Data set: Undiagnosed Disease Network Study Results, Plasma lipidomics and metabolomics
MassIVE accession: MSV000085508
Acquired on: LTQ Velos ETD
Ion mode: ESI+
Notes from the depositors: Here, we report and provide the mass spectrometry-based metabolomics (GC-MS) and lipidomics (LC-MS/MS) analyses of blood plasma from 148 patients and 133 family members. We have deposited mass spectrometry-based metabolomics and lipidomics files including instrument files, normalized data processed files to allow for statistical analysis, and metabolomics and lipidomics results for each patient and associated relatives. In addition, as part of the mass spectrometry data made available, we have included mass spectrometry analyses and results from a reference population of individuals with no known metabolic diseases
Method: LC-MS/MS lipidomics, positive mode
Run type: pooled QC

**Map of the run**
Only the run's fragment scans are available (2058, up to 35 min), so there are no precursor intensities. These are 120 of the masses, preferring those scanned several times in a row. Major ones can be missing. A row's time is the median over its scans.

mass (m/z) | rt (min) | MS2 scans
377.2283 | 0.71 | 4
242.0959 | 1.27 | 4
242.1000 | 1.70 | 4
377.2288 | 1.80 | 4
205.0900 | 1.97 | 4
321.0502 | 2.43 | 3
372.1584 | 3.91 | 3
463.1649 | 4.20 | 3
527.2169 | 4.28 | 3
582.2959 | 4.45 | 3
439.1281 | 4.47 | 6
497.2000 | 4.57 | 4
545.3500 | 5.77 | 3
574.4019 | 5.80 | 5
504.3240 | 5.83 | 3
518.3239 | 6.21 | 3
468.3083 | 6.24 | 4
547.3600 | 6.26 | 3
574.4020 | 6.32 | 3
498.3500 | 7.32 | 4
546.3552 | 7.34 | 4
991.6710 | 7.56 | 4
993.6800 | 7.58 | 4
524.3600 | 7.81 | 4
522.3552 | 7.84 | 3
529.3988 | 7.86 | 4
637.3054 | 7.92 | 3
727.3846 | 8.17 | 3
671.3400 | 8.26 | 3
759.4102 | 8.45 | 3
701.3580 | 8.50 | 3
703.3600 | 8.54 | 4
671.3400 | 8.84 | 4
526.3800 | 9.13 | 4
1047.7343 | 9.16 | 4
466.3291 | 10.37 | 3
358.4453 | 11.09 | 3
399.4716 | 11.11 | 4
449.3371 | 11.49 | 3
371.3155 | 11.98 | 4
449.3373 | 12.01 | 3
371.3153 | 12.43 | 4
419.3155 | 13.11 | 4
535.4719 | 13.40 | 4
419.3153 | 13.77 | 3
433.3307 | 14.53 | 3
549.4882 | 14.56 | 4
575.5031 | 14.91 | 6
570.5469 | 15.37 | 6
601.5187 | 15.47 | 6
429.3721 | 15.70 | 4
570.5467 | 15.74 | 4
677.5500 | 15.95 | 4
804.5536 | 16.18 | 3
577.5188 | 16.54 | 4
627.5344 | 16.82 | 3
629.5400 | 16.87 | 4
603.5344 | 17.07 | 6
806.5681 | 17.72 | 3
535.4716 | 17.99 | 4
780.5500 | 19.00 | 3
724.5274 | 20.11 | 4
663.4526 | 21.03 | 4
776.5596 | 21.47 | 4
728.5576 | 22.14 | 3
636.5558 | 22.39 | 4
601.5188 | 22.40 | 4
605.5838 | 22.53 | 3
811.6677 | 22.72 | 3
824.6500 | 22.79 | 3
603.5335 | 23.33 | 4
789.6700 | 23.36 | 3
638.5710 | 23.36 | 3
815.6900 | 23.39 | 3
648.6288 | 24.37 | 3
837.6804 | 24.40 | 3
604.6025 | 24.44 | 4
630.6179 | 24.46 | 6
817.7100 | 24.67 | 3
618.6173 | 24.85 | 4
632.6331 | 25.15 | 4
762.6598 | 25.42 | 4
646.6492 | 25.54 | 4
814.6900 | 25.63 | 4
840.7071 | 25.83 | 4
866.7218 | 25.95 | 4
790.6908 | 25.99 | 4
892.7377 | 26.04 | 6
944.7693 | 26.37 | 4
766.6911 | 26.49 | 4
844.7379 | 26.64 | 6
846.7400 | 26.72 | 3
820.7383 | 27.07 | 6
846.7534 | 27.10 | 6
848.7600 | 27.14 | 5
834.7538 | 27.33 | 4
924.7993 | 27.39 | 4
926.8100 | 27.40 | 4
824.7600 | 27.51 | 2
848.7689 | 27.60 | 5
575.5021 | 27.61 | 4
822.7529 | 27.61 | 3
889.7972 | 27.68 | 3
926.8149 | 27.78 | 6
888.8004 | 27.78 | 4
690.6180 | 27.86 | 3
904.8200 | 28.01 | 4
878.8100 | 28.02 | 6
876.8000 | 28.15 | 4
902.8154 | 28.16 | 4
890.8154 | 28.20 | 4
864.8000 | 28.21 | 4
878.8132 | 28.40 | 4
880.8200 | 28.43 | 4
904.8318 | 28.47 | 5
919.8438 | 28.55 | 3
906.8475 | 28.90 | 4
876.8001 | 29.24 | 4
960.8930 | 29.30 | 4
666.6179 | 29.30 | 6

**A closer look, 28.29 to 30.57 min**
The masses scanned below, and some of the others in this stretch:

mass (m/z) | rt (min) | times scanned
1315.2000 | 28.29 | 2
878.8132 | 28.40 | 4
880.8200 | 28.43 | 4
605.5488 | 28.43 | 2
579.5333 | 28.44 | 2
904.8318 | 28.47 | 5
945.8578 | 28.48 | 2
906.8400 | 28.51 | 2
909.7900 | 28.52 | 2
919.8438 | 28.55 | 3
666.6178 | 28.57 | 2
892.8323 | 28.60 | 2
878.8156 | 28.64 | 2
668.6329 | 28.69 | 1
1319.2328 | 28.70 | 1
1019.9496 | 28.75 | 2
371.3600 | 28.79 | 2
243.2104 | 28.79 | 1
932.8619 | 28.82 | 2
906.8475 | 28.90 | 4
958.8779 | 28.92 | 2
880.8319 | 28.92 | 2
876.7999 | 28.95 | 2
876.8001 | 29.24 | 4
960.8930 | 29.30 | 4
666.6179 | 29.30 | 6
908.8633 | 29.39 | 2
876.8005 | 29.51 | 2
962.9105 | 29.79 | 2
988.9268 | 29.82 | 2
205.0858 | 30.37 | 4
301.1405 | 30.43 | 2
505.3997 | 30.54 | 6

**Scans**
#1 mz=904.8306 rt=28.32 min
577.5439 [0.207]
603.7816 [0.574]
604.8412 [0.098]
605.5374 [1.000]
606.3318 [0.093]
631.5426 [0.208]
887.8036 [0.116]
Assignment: Ion formula probably C57H110NO6+.
Peak formulas, by exact mass:
  605.5374 = C38H71NO4+•
  887.8036 = C57H107O6+

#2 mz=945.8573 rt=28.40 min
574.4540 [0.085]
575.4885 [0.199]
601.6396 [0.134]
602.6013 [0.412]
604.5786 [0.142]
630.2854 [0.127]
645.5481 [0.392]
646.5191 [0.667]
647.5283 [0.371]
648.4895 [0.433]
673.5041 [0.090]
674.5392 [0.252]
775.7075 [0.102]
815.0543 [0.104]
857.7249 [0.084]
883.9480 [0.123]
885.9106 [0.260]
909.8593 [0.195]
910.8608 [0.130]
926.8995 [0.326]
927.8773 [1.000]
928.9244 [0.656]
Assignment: Ion formula probably C59H113N2O6+. This ion alone may not settle the call.

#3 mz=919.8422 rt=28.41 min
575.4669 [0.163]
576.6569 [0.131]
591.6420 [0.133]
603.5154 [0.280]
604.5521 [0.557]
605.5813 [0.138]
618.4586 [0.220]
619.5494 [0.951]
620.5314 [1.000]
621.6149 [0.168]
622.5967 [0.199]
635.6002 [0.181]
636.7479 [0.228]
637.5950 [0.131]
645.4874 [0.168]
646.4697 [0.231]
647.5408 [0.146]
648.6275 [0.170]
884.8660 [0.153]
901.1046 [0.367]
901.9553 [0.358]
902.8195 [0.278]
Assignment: Ion formula probably C57H111N2O6+. This ion alone may not settle the call.

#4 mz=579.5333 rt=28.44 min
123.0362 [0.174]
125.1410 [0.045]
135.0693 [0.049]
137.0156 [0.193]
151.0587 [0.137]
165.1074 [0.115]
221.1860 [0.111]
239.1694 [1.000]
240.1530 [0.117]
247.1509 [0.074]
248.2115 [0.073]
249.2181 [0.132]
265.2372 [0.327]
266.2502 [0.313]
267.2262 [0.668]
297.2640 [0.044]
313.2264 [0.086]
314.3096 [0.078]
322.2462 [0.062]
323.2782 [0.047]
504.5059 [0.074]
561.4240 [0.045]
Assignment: Composition C37H71O4+; not identified further. This scan alone may not settle the call. Much of the strong signal is not assigned to this ion.

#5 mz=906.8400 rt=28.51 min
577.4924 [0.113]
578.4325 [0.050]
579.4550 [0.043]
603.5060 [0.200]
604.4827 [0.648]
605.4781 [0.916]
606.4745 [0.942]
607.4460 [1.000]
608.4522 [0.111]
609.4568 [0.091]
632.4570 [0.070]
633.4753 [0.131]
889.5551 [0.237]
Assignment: Ion formula probably C57H110NO6+. What was isolated is the M+2 isotope of that ion.

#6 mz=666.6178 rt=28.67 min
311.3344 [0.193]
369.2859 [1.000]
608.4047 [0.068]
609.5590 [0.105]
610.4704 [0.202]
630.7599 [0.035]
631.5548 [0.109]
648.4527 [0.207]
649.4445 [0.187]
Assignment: Ion formula probably C45H80NO2+. This scan alone may not settle the call. Much of the strong signal is not assigned to this ion.

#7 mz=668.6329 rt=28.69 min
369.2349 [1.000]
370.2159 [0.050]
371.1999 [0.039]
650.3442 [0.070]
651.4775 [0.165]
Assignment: Ion formula probably C45H82NO2+. This scan alone may not settle the call. Much of the strong signal is not assigned to this ion.

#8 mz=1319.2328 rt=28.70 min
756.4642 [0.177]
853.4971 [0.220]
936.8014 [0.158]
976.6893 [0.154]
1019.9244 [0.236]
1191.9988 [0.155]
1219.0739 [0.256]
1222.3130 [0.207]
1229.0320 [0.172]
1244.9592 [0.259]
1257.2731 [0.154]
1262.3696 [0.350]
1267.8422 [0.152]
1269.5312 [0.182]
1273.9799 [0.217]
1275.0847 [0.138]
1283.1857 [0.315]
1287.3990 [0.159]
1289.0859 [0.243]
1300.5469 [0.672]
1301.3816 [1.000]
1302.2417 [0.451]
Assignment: Composition C90H160NO4+; not identified further. This ion alone may not settle the call.

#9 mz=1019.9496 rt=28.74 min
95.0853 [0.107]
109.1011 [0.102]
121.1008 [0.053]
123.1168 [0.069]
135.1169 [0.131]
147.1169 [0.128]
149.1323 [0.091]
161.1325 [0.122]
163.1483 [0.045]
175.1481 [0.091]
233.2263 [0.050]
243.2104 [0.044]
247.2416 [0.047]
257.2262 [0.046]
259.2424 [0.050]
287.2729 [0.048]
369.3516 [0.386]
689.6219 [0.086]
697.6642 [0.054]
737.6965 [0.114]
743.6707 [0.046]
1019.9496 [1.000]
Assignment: C72H123O2+; most likely C72H122O2 as [M+H]+. No structure assigned. This scan alone may not settle the call.
Peak formulas, by exact mass:
  95.0853 = C7H11+
  109.1011 = C8H13+
  121.1008 = C9H13+
  123.1168 = C9H15+
  135.1169 = C10H15+
  147.1169 = C11H15+
  149.1323 = C11H17+
  161.1325 = C12H17+
  163.1483 = C12H19+
  175.1481 = C13H19+
  233.2263 = C17H29+
  243.2104 = C18H27+
  247.2416 = C18H31+
  257.2262 = C19H29+
  259.2424 = C19H31+
  287.2729 = C21H35+
  369.3516 = C27H45+
  689.6219 = C48H81O2+
  697.6642 = C51H85+
  737.6965 = C54H89+
  743.6707 = C52H87O2+
  1019.9496 = C72H123O2+ precursor
Ranked candidates for C72H122O2 [M+H]+:
  CC(C)CCCC(C)C1CCC2C3CC=C4CC(CCCCCCCCC=CCCCCCCCC(=O)OC5CCC6(C)C(=CCC7C6CCC6(C)C(C(C)CCCC(C)C)CCC76)C5)CCC4(C)C3CCC12C 0.25
  something else 0.75

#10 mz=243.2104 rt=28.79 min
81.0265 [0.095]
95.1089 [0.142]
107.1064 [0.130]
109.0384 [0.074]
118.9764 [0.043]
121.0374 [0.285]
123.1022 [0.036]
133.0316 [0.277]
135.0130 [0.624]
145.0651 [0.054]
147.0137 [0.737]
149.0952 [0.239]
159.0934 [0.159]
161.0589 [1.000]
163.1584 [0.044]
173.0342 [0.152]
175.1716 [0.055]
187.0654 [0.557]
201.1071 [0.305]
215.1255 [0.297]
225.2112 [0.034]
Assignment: Composition C18H27+; not identified further. This scan alone may not settle the call. Much of the strong signal is not assigned to this ion.

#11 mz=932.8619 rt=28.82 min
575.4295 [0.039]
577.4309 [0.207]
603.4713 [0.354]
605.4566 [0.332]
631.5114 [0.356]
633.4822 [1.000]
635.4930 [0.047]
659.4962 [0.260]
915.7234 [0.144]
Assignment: Ion formula probably C59H114NO6+. This scan alone may not settle the call. Much of the strong signal is not assigned to this ion.

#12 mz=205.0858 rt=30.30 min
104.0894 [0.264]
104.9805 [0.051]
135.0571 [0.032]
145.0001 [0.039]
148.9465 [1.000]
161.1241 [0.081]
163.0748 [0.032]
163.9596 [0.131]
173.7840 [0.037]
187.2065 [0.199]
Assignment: Ion formula probably C12H13O3+. This scan alone may not settle the call. Much of the strong signal is not assigned to this ion.

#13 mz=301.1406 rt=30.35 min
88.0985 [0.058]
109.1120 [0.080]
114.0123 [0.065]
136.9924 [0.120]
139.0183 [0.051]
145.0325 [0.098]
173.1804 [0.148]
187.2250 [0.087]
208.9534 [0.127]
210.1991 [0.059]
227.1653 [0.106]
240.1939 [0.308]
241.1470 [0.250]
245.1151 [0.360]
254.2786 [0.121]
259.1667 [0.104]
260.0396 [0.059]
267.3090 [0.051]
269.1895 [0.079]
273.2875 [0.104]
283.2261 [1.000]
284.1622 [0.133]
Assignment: Ion formula probably C16H22NaO4+. Much of the strong signal is not assigned to this ion.

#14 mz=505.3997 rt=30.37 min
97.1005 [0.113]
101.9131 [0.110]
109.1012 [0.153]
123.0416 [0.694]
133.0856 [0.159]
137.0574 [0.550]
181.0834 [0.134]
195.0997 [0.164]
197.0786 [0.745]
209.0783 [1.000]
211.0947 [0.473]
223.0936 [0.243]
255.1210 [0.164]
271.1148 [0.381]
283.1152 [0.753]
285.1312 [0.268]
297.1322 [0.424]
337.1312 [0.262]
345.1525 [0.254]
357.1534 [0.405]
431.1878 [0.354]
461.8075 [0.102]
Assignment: Ion formula probably C30H53N2O4+. This scan alone may not settle the call. Much of the strong signal is not assigned to this ion.

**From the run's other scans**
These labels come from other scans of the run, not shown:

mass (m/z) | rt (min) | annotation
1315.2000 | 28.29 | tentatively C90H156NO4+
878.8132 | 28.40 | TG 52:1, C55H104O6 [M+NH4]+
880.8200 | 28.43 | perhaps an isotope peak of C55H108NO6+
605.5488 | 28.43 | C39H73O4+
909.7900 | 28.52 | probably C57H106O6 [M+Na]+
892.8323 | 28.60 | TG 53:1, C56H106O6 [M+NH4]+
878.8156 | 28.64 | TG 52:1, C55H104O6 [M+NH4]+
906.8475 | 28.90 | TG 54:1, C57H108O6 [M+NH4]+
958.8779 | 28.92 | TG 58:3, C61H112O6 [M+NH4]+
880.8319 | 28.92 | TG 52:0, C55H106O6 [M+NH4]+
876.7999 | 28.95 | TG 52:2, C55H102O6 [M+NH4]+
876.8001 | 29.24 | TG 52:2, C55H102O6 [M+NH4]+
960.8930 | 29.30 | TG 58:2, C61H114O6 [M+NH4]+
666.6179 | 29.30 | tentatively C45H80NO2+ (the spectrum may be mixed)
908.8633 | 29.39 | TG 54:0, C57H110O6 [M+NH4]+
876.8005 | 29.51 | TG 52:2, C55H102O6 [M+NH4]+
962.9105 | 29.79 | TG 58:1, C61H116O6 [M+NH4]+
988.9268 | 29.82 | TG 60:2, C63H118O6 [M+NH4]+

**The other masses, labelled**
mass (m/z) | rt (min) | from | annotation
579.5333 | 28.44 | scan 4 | probably C37H71O4+ (the spectrum may be mixed)
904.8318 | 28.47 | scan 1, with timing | probably [M+NH4]+ of the molecule that gives 909.7900 (C57H106O6)
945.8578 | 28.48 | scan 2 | tentatively C59H113N2O6+
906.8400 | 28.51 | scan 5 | perhaps an isotope peak of C57H110NO6+
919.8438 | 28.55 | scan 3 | tentatively C57H111N2O6+
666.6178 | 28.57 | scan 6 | tentatively C45H80NO2+ (the spectrum may be mixed)
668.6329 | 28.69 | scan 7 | tentatively C45H82NO2+ (the spectrum may be mixed)
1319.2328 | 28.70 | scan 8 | probably C90H160NO4+
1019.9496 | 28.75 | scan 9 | probably C72H122O2 [M+H]+
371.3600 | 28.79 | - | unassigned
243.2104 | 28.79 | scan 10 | probably C18H27+ (the spectrum may be mixed)
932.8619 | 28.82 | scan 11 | tentatively C59H114NO6+ (the spectrum may be mixed)
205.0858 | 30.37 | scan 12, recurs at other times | tentatively C12H13O3+ (the spectrum may be mixed) (perhaps background, or a peak's tail)
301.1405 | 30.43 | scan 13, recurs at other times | tentatively C16H22NaO4+ (the spectrum may be mixed) (perhaps background, or a peak's tail)
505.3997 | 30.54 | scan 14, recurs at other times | tentatively C30H53N2O4+ (the spectrum may be mixed) (perhaps background, or a peak's tail)

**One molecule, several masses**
- At 28.52 min, 2 masses probably come from one molecule, C57H106O6: 909.7900 [M+Na]+ and 904.8318 [M+NH4]+.